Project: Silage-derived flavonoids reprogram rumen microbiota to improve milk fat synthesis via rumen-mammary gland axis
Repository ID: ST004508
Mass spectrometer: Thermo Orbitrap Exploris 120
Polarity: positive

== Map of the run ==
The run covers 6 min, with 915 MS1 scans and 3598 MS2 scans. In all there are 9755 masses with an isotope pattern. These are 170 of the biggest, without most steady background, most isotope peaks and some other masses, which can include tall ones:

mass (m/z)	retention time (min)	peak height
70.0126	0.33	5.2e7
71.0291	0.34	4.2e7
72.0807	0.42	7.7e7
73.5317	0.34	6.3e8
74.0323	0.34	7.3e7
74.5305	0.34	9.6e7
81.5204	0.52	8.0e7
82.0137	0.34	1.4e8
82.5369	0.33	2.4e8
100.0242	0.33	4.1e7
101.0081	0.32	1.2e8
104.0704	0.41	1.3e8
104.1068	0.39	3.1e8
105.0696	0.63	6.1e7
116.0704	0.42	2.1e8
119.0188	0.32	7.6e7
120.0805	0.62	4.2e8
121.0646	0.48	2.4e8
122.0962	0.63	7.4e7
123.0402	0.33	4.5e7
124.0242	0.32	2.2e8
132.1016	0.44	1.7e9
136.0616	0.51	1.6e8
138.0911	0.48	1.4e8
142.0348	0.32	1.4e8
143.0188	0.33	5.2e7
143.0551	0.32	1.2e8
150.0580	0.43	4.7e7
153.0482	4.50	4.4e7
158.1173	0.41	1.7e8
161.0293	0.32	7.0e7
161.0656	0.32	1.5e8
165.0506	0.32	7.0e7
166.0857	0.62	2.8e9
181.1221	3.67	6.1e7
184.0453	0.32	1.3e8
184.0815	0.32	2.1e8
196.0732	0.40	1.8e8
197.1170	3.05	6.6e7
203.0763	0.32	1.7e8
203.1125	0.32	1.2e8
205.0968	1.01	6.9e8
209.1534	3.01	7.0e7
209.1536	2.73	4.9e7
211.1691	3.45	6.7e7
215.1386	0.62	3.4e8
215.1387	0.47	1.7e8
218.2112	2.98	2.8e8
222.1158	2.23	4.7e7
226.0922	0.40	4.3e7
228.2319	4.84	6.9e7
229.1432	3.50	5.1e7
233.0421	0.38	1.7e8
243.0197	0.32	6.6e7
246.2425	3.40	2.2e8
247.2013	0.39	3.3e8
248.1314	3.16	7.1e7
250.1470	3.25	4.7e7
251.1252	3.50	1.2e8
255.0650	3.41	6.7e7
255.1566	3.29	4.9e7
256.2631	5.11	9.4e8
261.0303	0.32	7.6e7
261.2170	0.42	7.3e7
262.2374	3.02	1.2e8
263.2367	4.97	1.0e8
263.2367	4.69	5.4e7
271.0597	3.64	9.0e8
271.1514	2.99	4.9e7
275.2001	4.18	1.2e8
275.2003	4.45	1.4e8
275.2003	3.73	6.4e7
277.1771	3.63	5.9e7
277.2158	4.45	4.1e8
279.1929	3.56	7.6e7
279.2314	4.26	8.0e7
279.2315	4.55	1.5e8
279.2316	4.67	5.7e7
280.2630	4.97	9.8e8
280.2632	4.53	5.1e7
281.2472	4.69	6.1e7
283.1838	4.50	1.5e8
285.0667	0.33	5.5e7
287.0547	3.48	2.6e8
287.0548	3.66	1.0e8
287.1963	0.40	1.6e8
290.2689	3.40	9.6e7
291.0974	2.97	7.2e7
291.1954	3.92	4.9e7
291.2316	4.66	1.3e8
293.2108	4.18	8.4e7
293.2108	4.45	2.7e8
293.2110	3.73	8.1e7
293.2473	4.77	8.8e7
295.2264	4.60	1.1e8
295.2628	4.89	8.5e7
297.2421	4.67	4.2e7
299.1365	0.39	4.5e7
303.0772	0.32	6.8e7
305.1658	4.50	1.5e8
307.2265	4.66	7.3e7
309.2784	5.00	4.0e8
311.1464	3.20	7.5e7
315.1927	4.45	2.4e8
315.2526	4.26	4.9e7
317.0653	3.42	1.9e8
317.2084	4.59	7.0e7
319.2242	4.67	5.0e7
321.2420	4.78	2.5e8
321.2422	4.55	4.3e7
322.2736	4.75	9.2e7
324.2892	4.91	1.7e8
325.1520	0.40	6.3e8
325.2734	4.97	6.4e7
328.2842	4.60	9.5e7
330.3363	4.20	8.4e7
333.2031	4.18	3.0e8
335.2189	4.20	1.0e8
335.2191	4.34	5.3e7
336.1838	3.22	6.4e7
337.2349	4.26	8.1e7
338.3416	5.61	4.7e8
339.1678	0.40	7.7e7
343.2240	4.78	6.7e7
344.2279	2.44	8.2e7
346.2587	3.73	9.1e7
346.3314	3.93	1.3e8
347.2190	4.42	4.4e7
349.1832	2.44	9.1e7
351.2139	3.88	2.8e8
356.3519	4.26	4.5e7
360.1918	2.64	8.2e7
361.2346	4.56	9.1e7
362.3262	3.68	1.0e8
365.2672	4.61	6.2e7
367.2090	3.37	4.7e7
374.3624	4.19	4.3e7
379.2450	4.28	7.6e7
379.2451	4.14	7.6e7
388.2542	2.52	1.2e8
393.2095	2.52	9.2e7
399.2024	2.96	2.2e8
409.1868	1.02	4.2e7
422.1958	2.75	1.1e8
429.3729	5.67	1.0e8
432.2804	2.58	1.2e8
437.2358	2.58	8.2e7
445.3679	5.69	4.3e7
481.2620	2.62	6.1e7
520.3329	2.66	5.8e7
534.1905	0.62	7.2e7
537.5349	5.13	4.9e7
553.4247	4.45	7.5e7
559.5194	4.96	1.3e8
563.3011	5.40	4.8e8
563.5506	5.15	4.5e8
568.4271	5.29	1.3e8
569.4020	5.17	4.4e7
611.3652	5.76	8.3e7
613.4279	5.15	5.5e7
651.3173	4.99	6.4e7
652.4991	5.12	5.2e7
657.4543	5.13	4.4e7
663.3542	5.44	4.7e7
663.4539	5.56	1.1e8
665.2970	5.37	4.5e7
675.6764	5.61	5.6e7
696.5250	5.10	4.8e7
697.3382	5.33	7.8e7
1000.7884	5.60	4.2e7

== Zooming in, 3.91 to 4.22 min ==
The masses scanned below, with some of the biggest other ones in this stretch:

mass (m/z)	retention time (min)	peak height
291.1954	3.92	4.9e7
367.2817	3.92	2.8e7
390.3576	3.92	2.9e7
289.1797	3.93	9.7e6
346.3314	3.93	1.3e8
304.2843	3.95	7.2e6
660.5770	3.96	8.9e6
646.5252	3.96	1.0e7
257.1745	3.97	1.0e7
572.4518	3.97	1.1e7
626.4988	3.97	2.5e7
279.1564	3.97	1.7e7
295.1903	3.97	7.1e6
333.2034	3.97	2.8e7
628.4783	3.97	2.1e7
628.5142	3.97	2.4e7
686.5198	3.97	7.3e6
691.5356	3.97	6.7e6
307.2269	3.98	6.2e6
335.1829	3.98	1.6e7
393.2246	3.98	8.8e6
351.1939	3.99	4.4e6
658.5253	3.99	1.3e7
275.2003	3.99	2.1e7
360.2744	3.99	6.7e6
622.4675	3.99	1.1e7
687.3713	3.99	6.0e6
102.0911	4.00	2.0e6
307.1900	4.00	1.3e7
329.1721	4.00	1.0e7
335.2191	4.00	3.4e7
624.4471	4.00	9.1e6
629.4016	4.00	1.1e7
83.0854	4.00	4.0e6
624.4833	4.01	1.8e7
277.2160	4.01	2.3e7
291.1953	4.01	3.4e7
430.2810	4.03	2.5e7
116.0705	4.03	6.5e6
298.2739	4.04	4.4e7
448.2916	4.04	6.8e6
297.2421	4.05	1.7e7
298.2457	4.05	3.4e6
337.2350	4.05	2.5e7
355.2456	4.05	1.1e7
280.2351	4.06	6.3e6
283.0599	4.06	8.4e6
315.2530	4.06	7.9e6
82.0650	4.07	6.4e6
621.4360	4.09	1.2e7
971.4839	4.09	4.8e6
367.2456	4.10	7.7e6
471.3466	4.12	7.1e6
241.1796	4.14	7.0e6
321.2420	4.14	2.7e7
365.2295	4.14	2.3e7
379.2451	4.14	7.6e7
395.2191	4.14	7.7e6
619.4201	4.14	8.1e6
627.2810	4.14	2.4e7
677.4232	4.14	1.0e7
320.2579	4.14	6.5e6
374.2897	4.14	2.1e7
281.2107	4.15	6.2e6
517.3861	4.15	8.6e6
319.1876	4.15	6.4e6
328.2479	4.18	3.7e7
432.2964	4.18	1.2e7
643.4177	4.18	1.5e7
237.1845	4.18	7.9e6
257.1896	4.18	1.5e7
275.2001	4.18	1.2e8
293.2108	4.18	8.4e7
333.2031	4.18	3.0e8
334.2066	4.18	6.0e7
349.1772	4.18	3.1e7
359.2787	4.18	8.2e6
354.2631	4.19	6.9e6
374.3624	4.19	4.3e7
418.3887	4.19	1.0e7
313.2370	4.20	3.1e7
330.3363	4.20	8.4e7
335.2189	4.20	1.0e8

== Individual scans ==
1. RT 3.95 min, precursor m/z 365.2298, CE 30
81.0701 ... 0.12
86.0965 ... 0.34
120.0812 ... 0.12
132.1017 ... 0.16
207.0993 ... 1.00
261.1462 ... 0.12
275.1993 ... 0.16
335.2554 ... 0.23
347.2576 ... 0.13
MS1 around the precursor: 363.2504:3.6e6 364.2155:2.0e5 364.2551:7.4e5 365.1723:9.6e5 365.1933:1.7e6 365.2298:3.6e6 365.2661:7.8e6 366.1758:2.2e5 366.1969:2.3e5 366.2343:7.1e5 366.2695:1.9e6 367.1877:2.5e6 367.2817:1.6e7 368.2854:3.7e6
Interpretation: Fragments with one fitting formula: 132.1017 C6H14NO2+, 120.0812 C8H10N+, 86.0965 C5H12N+, 81.0701 C6H9+. The spectrum may be mixed.

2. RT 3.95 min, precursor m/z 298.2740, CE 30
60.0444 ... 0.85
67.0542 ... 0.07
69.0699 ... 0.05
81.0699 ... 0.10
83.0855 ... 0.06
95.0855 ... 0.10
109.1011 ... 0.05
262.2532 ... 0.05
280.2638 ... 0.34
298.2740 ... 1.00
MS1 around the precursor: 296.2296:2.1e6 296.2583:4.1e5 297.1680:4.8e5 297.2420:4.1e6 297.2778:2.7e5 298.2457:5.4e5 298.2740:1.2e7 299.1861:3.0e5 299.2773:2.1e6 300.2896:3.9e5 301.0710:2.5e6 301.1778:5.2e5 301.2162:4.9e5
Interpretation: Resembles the [M+H]+ spectrum of a known compound (CCCCCCCCCCCCCCCC(=O)NCC(C)O, m/z 314.3054); the precursor differs by -CH4. Ion C18H36NO2+, neutral C18H35NO2. The scaffold is a hypothesis.
Peak assignments: 298.2740 precursor | 280.2638 C18H34NO+ | 109.1011 C8H13+ | 95.0855 C7H11+ | 83.0855 C6H11+ | 81.0699 C6H9+ | 69.0699 C5H9+ | 67.0542 C5H7+ | 60.0444 C2H6NO+

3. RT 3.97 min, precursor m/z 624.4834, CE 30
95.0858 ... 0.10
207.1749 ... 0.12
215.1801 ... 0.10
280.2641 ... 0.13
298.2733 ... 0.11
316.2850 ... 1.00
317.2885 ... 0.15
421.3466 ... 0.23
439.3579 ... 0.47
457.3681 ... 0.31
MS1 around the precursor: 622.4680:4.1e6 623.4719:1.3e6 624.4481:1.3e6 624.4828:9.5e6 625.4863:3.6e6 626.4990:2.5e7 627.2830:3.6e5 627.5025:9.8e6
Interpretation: Fragments with one fitting formula: 95.0858 C7H11+.

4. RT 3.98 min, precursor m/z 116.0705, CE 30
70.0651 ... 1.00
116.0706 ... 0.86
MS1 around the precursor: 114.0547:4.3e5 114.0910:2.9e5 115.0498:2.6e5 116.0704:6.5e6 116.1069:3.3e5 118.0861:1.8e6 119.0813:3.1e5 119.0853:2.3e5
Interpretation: C5H9NO2, seen as [M+H]+; assigned to Proline, O=C(O)C1CCCN1. Class: Carboxylic acids and derivatives.
Possible structures for C5H9NO2 [M+H]+ (probability): Proline, O=C(O)C1CCCN1: 0.92 | none of these: 0.08
Peak assignments: 116.0706 precursor | 70.0651 C4H8N+ pyrrolinium (proline/pyrrolidine immonium)

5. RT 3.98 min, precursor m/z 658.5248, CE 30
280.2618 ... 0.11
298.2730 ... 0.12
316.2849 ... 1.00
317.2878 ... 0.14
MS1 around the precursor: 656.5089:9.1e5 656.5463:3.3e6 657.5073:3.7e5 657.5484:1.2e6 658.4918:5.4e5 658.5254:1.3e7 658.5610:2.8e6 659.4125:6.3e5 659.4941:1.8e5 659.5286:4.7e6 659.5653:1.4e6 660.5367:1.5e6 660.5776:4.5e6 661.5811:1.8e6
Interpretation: Likely the lipid HexCer 31:1;O2 (C37H71NO8, [M+H]+).
Peak assignments: 316.2849 C18H38NO3+ | 298.2730 C18H36NO2+

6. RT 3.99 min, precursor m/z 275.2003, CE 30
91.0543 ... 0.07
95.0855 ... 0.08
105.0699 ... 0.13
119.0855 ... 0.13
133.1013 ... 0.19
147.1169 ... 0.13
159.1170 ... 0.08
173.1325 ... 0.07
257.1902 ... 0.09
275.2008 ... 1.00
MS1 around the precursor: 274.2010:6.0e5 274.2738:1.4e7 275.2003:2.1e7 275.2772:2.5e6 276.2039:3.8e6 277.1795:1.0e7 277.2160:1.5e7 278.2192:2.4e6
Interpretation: Ion formula C18H27O2+; adduct and structure open. Class: Fatty Acyls.
Peak assignments: 275.2008 precursor | 257.1902 C18H25O+ | 173.1325 C13H17+ | 159.1170 C12H15+ | 147.1169 C11H15+ | 133.1013 C10H13+ | 119.0855 C9H11+ | 105.0699 C8H9+ | 95.0855 C7H11+ | 91.0543 C7H7+

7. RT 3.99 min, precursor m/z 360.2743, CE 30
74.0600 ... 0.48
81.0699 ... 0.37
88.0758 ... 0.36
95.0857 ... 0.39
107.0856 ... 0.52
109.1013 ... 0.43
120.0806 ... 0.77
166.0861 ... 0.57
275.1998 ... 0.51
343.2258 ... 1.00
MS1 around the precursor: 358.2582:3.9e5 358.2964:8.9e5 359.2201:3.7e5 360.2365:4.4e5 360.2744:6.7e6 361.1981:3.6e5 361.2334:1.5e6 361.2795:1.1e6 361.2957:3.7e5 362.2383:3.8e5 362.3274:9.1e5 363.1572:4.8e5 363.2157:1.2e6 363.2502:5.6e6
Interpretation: Ion formula C19H38NO5+; adduct and structure open.
Peak assignments: 275.1998 C18H27O2+ | 166.0861 C9H12NO2+ | 109.1013 C8H13+ | 107.0856 C8H11+ | 95.0857 C7H11+ | 81.0699 C6H9+

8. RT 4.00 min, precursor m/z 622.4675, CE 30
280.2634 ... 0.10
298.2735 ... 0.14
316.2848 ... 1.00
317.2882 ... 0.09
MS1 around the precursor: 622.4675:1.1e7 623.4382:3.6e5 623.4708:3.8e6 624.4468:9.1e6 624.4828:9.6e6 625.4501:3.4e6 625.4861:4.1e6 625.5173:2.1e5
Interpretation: Tentative composition C36H64NO7+.
Peak assignments: 316.2848 C18H38NO3+ | 298.2735 C18H36NO2+ | 280.2634 C18H34NO+

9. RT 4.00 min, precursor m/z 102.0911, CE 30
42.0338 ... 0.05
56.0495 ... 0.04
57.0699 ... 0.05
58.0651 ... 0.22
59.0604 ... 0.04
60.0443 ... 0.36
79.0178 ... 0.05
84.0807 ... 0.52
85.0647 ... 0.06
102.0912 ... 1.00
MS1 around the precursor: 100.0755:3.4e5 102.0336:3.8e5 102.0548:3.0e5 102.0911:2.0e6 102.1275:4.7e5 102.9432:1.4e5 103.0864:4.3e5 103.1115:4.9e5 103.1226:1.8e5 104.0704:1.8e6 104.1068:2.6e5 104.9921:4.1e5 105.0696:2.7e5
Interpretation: Ion formula C5H12NO+; adduct and structure open.
Peak assignments: 102.0912 precursor | 85.0647 C5H9O+ | 84.0807 C5H10N+ | 60.0443 C2H6NO+ | 58.0651 C3H8N+ | 57.0699 C4H9+ | 56.0495 C3H6N+ | 42.0338 C2H4N+

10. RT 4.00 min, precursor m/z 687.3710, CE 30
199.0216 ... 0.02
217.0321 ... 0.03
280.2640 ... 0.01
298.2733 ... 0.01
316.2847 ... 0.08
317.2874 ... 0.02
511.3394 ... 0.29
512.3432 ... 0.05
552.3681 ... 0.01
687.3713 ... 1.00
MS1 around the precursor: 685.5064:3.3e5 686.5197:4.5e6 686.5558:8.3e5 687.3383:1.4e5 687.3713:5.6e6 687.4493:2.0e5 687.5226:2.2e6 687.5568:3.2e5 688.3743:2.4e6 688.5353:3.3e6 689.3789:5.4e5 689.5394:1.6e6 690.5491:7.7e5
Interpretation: Tentative composition C36H56NaO11+.
Possible structures for C36H56O11 [M+Na]+ (probability): CC1(C)CCC2(C(=O)O)CCC3(C)C(=CCC4C5(C)CCC(OC6OC(C(=O)O)C(O)C(O)C6O)C(C)(CO)C5CCC43C)C2C1O: 0.17 | CC1(C)CCC2(C(=O)OC3OC(C(=O)O)C(O)C(O)C3O)CCC3(C)C(=CCC4C5(C)CC(O)C(O)C(C)(C)C5CCC43C)C2C1O: 0.05 | none of these: 0.78
Peak assignments: 687.3713 precursor | 511.3394 C30H48NaO5+ | 217.0321 C6H10NaO7+ | 199.0216 C6H8NaO6+

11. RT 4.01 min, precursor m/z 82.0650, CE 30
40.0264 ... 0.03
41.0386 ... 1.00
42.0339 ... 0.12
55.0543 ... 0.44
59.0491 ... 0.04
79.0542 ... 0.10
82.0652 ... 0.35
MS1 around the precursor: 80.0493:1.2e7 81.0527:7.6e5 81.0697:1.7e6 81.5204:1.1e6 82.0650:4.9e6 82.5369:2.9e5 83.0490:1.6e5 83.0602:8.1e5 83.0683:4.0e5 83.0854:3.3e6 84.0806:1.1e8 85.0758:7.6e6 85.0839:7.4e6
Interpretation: Ion formula C5H8N+; adduct and structure open.
Peak assignments: 82.0652 precursor | 55.0543 C4H7+ | 42.0339 C2H4N+ | 41.0386 C3H5+

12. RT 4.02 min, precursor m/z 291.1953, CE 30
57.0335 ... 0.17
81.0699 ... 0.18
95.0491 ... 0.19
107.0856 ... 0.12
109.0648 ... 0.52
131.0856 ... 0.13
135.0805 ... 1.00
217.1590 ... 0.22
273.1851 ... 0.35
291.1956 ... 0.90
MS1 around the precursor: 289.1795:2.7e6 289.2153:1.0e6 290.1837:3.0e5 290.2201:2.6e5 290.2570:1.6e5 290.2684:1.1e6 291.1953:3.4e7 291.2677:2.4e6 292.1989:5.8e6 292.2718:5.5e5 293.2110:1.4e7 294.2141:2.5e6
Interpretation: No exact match. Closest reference: FA 18:2;O3 ([M+H-2H2O]+ 293.2111), shifted by -2.0157 (-H2). Ion formula C18H27O3+. The formula is firmer than the structure.
Peak assignments: 291.1956 precursor | 273.1851 C18H25O2+ | 135.0805 C9H11O+ | 131.0856 C10H11+ | 109.0648 C7H9O+ | 107.0856 C8H11+ | 95.0491 C6H7O+ | 81.0699 C6H9+

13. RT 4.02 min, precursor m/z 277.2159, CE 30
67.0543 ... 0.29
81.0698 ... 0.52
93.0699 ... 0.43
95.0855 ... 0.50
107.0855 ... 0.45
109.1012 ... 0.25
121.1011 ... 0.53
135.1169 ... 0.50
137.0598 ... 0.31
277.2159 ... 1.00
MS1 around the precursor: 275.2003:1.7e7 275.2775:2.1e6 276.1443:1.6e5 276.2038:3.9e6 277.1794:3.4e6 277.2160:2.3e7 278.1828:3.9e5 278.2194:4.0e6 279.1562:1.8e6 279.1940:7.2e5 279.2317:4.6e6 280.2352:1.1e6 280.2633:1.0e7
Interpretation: Ion formula C18H29O2+; adduct and structure open.
Peak assignments: 277.2159 precursor | 137.0598 C8H9O2+ | 135.1169 C10H15+ | 121.1011 C9H13+ | 109.1012 C8H13+ | 107.0855 C8H11+ | 95.0855 C7H11+ | 93.0699 C7H9+ | 81.0698 C6H9+ | 67.0543 C5H7+

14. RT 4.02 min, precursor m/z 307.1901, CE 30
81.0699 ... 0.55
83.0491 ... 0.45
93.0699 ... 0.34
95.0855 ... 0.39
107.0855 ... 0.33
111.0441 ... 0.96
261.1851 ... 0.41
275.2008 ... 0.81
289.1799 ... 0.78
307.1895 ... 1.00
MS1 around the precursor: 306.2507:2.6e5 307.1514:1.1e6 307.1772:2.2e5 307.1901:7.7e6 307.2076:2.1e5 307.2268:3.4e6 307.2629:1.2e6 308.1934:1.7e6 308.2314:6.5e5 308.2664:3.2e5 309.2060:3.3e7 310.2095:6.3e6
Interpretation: Ion formula C18H27O4+; adduct and structure open.
Peak assignments: 307.1895 precursor | 289.1799 C18H25O3+ | 261.1851 C17H25O2+ | 111.0441 C6H7O2+ | 107.0855 C8H11+ | 95.0855 C7H11+ | 93.0699 C7H9+ | 83.0491 C5H7O+ | 81.0699 C6H9+

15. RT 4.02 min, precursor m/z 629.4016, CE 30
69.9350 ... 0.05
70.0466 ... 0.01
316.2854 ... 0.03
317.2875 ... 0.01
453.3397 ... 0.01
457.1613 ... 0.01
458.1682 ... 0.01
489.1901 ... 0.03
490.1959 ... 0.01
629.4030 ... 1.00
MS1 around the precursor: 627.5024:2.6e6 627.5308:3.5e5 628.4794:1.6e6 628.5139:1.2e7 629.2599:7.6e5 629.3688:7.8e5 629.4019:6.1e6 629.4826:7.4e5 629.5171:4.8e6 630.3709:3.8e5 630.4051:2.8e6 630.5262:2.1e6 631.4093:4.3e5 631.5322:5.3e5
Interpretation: Ion formula C35H58NaO8+; adduct and structure open. Another ion of the same compound would help confirm this. The spectrum may be mixed.

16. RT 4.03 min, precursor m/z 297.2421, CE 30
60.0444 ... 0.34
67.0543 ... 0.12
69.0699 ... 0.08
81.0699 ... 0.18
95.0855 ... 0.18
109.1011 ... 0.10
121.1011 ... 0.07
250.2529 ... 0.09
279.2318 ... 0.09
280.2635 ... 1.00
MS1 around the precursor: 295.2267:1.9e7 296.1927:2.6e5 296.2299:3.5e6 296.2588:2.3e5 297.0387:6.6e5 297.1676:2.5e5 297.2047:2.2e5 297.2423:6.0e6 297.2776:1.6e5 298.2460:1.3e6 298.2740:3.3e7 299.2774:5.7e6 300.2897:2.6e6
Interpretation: Ion formula C18H33O3+; adduct and structure open. Much of the strong signal is not assigned to this ion.

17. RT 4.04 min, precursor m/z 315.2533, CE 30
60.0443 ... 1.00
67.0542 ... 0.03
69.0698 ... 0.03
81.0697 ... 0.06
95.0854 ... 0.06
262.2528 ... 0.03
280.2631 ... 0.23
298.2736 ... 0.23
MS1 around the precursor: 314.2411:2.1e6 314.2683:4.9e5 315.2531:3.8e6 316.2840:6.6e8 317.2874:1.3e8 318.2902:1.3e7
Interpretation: Fragments with one fitting formula: 95.0854 C7H11+, 81.0697 C6H9+, 60.0443 C2H6NO+.

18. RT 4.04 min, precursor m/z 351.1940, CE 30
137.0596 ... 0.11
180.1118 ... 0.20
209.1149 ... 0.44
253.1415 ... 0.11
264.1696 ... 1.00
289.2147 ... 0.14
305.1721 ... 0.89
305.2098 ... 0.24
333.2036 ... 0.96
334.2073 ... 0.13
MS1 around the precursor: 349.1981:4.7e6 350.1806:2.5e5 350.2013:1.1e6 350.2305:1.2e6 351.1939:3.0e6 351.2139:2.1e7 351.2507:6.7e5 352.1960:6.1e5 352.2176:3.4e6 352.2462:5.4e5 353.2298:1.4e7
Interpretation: Unassigned. The spectrum may be mixed.

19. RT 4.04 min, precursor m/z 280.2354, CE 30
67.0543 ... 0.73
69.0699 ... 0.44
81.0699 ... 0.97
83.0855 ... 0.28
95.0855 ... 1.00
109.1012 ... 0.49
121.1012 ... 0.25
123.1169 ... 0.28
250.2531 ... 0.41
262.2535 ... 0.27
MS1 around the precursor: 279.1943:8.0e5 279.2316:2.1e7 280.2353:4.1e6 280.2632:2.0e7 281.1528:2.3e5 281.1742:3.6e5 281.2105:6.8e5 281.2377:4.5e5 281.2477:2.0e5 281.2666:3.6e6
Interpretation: Ion formula C18H31O2+; adduct and structure open. Class: Fatty Acyls. What was isolated is the M+1 isotope of that ion. The spectrum may be mixed.

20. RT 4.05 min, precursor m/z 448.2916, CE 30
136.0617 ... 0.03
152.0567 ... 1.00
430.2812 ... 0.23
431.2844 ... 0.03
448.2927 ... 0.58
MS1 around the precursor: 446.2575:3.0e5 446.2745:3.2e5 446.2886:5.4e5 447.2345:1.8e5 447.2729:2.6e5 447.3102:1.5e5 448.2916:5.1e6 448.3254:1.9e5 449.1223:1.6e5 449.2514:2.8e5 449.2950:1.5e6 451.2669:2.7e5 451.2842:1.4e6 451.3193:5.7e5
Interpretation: Ion C23H38N5O4+, likely [M+H]+ of C23H37N5O4; structure open.
Possible structures for C23H37N5O4 [M+H]+ (probability): O=C(O)CCCCCCCCCCCCCCCCC(=O)Nc1nc2[nH]cnc2c(=O)[nH]1 (in silico): 0.18 | none of these: 0.82
Peak assignments: 448.2927 precursor | 430.2812 C23H36N5O3+ | 152.0567 C5H6N5O+

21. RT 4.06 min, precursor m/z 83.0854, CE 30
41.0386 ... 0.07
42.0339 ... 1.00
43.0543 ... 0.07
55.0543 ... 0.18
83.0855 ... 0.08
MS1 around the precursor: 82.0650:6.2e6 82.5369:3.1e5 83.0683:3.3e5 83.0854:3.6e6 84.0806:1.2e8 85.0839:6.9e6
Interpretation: Ion formula C6H11+; adduct and structure open. Possibly formed in the source. Much of the strong signal is not assigned to this ion.

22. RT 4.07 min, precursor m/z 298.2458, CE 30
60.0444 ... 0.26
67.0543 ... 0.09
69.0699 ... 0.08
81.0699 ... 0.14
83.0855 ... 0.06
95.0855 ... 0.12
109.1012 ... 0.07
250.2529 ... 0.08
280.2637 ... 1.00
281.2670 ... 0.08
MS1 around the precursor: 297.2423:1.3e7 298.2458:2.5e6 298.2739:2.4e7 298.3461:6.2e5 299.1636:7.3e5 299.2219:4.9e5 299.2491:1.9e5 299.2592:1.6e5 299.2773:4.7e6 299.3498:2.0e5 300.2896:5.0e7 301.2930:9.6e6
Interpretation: Ion formula C18H33O3+; adduct and structure open. What was isolated is the M+1 isotope of that ion. The spectrum may be mixed.

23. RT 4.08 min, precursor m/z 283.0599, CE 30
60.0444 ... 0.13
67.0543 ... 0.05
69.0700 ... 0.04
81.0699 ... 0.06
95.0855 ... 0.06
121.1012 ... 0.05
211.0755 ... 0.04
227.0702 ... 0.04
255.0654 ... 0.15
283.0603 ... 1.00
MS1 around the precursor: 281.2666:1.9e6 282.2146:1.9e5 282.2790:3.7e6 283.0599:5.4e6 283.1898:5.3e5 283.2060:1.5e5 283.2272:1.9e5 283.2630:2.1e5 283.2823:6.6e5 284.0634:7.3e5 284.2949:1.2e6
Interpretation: [M+H]+ of C16H10O5; a weak lead is 8-hydroxy-3-methoxy-[1]benzofuro[3,2-c]chromen-6-one, COc1ccc2c(c1)oc(=O)c1c3cc(O)ccc3oc21 or something close to it. The spectrum may be mixed.

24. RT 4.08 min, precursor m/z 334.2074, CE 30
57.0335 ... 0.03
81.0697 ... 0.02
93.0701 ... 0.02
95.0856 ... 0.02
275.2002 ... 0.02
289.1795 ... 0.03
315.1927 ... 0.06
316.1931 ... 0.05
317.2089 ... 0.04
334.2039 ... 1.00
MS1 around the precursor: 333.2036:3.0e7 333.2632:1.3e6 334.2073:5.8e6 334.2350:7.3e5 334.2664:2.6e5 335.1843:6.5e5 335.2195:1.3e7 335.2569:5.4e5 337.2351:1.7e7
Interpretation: Tentative composition C18H30NaO4+. What was isolated is the M+1 isotope of that ion.

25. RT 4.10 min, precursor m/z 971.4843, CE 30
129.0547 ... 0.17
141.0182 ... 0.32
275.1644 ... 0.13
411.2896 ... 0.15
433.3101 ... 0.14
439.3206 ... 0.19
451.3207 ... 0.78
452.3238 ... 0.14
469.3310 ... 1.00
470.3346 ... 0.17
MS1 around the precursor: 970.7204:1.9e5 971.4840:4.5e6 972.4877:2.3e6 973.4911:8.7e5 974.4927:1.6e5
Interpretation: [M+H]+ of C48H74O20; a weak lead is CC1OC(OC2C(OC3C(OC4CCC5(C)C(CCC6(C)C5CC=C5C7CC(C)(C(=O)O)CC(=O)C7(C)CCC56C)C4(C)CO)OC(C(=O)O)C(O)C3O)OC(CO)C(O)C2O)C(O)C(O)C1O or something close to it.
Peak assignments: 469.3310 C30H45O4+ | 451.3207 C30H43O3+ | 439.3206 C29H43O3+ | 433.3101 C30H41O2+ | 411.2896 C27H39O3+ | 275.1644 C17H23O3+ | 141.0182 C6H5O4+ | 129.0547 C6H9O3+

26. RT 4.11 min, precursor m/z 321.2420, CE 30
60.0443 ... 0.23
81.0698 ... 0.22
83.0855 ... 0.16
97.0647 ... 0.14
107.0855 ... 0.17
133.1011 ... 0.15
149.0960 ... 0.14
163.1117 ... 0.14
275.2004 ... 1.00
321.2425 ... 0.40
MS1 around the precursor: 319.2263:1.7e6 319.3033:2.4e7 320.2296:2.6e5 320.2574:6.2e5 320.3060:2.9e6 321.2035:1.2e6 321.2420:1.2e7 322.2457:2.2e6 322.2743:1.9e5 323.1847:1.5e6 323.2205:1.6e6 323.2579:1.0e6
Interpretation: Tentatively the lipid FA 18:4;O ethyl ester (C20H32O3, [M+H]+).
Peak assignments: 321.2425 precursor | 275.2004 C18H27O2+ | 163.1117 C11H15O+ | 149.0960 C10H13O+ | 133.1011 C10H13+ | 107.0855 C8H11+ | 97.0647 C6H9O+ | 83.0855 C6H11+ | 81.0698 C6H9+

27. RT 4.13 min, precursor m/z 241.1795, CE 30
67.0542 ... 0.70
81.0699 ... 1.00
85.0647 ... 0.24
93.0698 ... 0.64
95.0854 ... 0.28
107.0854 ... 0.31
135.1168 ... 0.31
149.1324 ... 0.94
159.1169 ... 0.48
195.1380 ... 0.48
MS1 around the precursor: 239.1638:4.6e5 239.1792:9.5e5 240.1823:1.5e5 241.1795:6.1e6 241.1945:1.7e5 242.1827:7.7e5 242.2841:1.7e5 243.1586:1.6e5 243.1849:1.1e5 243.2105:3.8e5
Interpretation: Tentatively the lipid FA 12:2;O ethyl ester (C14H24O3, [M+H]+).
Peak assignments: 195.1380 C12H19O2+ | 159.1169 C12H15+ | 149.1324 C11H17+ | 135.1168 C10H15+ | 107.0854 C8H11+ | 95.0854 C7H11+ | 93.0698 C7H9+ | 85.0647 C5H9O+ | 81.0699 C6H9+ | 67.0542 C5H7+

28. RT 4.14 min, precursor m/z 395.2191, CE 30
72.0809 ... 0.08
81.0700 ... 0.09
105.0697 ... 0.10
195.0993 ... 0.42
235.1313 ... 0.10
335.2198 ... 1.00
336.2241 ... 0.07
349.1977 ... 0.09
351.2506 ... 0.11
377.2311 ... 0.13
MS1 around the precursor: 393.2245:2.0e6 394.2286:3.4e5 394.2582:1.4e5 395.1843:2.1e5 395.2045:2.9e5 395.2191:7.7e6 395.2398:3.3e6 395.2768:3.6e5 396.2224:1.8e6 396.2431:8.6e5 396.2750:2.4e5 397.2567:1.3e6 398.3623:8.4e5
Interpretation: Ion formula C20H36KO5+; adduct and structure open. Another ion of the same compound would help confirm this.

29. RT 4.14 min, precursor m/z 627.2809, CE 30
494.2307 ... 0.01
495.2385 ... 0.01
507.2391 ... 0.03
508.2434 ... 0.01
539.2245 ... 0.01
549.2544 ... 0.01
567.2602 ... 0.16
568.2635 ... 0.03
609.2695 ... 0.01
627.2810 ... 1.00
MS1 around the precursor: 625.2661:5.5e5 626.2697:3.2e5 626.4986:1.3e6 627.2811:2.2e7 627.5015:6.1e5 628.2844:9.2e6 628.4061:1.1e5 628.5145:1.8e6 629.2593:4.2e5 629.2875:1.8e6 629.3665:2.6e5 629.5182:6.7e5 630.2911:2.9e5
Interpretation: Ion C35H39N4O7+, likely [M+H]+ of C35H38N4O7; structure open. Class: Tetrapyrroles and derivatives.
Possible structures for C35H38N4O7 [M+H]+ (probability): CCC1c2cc3[nH]c4c(c3C)C(=O)C(O)(C(=O)OC)c4c3nc(cc4[nH]c(cc(n2)C1C)c(C(C)=O)c4C)C(C)C3CCC(=O)O: 0.42 | none of these: 0.58
Peak assignments: 627.2810 precursor | 609.2695 C35H37N4O6+ | 567.2602 C33H35N4O5+ | 495.2385 C30H31N4O3+

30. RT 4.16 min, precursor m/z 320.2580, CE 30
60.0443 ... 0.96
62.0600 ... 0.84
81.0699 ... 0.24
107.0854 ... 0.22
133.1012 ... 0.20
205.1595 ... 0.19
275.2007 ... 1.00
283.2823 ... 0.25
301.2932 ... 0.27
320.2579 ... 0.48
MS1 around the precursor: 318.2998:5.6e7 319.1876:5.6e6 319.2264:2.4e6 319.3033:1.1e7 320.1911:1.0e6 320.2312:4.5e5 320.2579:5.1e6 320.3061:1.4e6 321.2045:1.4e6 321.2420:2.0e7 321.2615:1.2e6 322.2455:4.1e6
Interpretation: N-acylethanolamine; NAE 18:4; C20H33NO2; [M+H]+. Double-bond position and branching are not determined.
Peak assignments: 320.2579 precursor | 275.2007 C18H27O2+ | 205.1595 C14H21O+ | 133.1012 C10H13+ | 107.0854 C8H11+ | 81.0699 C6H9+ | 62.0600 C2H8NO+ | 60.0443 C2H6NO+

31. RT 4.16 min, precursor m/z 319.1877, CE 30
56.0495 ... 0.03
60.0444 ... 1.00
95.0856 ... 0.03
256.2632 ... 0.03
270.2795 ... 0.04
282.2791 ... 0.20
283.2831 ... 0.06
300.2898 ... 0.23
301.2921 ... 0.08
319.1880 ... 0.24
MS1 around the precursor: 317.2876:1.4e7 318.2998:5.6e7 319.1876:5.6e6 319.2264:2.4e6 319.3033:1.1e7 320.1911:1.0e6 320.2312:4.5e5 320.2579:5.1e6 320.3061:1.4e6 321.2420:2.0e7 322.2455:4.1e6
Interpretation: Ion formula C17H28NaO4+; adduct and structure open. Another ion of the same compound would help confirm this. Much of the strong signal is not assigned to this ion. The spectrum may be mixed.

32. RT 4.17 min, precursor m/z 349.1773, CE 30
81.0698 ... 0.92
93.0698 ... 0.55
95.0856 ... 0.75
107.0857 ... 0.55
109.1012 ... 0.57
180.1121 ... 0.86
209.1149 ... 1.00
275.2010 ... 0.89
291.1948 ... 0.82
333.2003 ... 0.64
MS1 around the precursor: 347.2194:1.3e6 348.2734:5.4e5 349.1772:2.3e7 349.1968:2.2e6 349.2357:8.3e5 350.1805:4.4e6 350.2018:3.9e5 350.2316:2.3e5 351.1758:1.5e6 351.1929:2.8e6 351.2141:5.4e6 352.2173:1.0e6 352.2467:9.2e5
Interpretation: Tentative composition C18H30KO4+.
Peak assignments: 291.1948 C18H27O3+ | 275.2010 C18H27O2+ | 109.1012 C8H13+ | 107.0857 C8H11+ | 95.0856 C7H11+ | 93.0698 C7H9+ | 81.0698 C6H9+

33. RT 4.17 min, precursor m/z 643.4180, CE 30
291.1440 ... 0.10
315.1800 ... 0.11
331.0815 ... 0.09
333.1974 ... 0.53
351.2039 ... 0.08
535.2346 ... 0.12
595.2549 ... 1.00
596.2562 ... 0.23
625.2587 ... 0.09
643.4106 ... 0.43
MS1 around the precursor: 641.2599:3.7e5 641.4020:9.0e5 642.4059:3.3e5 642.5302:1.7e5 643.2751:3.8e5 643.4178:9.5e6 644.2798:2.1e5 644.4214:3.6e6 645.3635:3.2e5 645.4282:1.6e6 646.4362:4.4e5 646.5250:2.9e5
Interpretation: Elutes with scan 32, and together they fit one molecule, C18H30O4, as [M+K]+ there and [2M+Na]+ here. The ion is then C36H60NaO8+.

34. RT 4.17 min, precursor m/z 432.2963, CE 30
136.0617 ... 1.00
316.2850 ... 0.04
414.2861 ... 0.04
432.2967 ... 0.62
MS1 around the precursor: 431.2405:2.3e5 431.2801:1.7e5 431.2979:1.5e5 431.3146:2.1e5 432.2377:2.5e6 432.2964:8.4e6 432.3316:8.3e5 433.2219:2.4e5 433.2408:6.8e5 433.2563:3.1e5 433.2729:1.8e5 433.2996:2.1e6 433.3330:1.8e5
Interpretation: Ion C23H38N5O3+, likely [M+H]+ of C23H37N5O3; structure open. Class: Imidazopyrimidines.
Possible structures for C23H37N5O3 [M+H]+ (probability): O=C(O)CCCCCCCCCCCCCCCCC(=O)Nc1ncnc2nc[nH]c12 (in silico): 0.08 | 10-(6-aminopurin-9-yl)-8-oxooctadecanoic acid, CCCCCCCCC(CC(=O)CCCCCCC(=O)O)n1cnc2c(N)ncnc21: 0.06 | 9-(6-aminopurin-9-yl)-8-oxooctadecanoic acid, CCCCCCCCCC(C(=O)CCCCCCC(=O)O)n1cnc2c(N)ncnc21: 0.04 | none of these: 0.82
Peak assignments: 432.2967 precursor | 414.2861 C23H36N5O2+ | 136.0617 C5H6N5+

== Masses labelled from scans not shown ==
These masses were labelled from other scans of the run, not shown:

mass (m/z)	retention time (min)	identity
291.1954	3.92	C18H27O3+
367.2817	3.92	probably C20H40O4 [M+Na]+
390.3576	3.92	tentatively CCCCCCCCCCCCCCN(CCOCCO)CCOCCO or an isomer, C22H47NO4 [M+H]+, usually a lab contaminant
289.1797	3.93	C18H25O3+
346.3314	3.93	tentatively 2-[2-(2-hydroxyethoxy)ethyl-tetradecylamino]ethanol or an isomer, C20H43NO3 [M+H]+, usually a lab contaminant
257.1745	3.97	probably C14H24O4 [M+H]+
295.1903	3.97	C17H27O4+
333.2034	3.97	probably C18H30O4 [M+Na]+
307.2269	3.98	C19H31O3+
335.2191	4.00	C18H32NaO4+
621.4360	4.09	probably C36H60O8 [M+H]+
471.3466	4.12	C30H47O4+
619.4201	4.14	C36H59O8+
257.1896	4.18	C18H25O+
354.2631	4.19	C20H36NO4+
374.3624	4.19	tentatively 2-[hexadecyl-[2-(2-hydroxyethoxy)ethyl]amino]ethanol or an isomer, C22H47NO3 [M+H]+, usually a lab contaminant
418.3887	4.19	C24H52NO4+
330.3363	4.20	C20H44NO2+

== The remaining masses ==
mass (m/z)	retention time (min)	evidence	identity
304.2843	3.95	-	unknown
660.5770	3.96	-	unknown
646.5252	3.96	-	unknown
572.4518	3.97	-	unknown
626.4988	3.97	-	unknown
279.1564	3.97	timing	probably [M+Na]+ of the molecule that gives 257.1745 (C14H24O4)
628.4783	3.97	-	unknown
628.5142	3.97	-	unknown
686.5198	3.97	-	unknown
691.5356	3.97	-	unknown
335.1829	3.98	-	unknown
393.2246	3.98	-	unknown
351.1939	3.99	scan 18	unknown
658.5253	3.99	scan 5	likely HexCer 31:1;O2, C37H71NO8 [M+H]+
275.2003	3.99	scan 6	C18H27O2+
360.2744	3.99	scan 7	C19H38NO5+
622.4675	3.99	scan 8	tentatively C36H64NO7+
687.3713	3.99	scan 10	tentatively C36H56NaO11+
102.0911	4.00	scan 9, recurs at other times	C5H12NO+ (perhaps background, or a peak's tail)
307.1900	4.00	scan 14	C18H27O4+
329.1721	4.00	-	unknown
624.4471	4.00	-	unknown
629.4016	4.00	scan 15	probably C35H58NaO8+ (the spectrum may be mixed)
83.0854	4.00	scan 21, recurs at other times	probably C6H11+ (the spectrum may be mixed) (perhaps background, or a peak's tail)
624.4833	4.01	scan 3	unknown
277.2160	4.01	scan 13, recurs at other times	C18H29O2+ (perhaps background, or a peak's tail)
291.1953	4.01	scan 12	C18H27O3+
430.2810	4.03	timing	probably [M+H-H2O]+ of the molecule that gives 448.2916 (C23H37N5O4)
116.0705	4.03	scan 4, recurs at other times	Proline, C5H9NO2 [M+H]+ (perhaps background, or a peak's tail)
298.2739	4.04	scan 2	probably C18H35NO2 [M+H]+
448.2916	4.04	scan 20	probably C23H37N5O4 [M+H]+
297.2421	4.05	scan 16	probably C18H33O3+ (the spectrum may be mixed)
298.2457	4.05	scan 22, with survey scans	probably an isotope peak of 297.2421
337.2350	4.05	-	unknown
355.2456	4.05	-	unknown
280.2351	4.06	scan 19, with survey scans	probably an isotope peak of 279.2316
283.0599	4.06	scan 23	tentatively 8-hydroxy-3-methoxy-[1]benzofuro[3,2-c]chromen-6-one or an isomer, C16H10O5 [M+H]+ (the spectrum may be mixed)
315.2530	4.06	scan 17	unknown
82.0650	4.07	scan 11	C5H8N+
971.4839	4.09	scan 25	tentatively CC1OC(OC2C(OC3C(OC4CCC5(C)C(CCC6(C)C5CC=C5C7CC(C)(C(=O)O)CC(=O)C7(C)CCC56C)C4(C)CO)OC(C(=O)O)C(O)C3O)OC(CO)C(O)C2O)C(O)C(O)C1O or an isomer, C48H74O20 [M+H]+
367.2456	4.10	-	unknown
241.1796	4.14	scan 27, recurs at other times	tentatively FA 12:2;O ethyl ester, C14H24O3 [M+H]+ (perhaps background, or a peak's tail)
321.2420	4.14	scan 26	tentatively FA 18:4;O ethyl ester, C20H32O3 [M+H]+
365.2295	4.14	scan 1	unknown
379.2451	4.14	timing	probably [M+Na]+ of the molecule that gives 395.2191 (C20H36O5)
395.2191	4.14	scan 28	probably C20H36KO5+, which with 379.2451 and 374.2897 fits [M+K]+ of C20H36O5
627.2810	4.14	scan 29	probably C35H38N4O7 [M+H]+
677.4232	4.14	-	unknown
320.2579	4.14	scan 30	NAE 18:4, C20H33NO2 [M+H]+
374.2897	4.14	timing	probably [M+NH4]+ of the molecule that gives 395.2191 (C20H36O5)
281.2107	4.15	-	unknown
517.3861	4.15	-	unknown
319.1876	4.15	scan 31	probably C17H28NaO4+ (the spectrum may be mixed)
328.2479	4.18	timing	probably [M+NH4]+ of the molecule that gives 349.1772 (tentatively C18H30O4)
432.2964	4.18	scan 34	probably C23H37N5O3 [M+H]+
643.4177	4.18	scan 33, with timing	probably [2M+Na]+ of the molecule that gives 349.1772 (tentatively C18H30O4)
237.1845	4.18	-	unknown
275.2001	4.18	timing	probably [M+H-2H2O]+ of the molecule that gives 349.1772 (tentatively C18H30O4)
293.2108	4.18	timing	probably [M+H-H2O]+ of the molecule that gives 349.1772 (tentatively C18H30O4)
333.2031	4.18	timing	probably [M+Na]+ of the molecule that gives 349.1772 (tentatively C18H30O4)
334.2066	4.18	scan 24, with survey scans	probably an isotope peak of 333.2031
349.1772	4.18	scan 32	tentatively C18H30KO4+, which with 333.2031, 328.2479, 293.2108, 275.2001 and 643.4177 fits [M+K]+ of C18H30O4
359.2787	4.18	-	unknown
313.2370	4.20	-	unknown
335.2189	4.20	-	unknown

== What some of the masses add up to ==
- At 3.97 min, 2 masses probably come from one molecule, C14H24O4: 257.1745 [M+H]+ and 279.1564 [M+Na]+.
- At 4.04 min, 2 masses probably come from one molecule, C23H37N5O4: 448.2916 [M+H]+ and 430.2810 [M+H-H2O]+.
- At 4.14 min, 3 masses probably come from one molecule, C20H36O5: 395.2191 [M+K]+, 379.2451 [M+Na]+ and 374.2897 [M+NH4]+.
- At 4.18 min, 6 masses probably come from one molecule, C18H30O4: 349.1772 [M+K]+, 333.2031 [M+Na]+, 328.2479 [M+NH4]+, 293.2108 [M+H-H2O]+, 275.2001 [M+H-2H2O]+ and 643.4177 [2M+Na]+.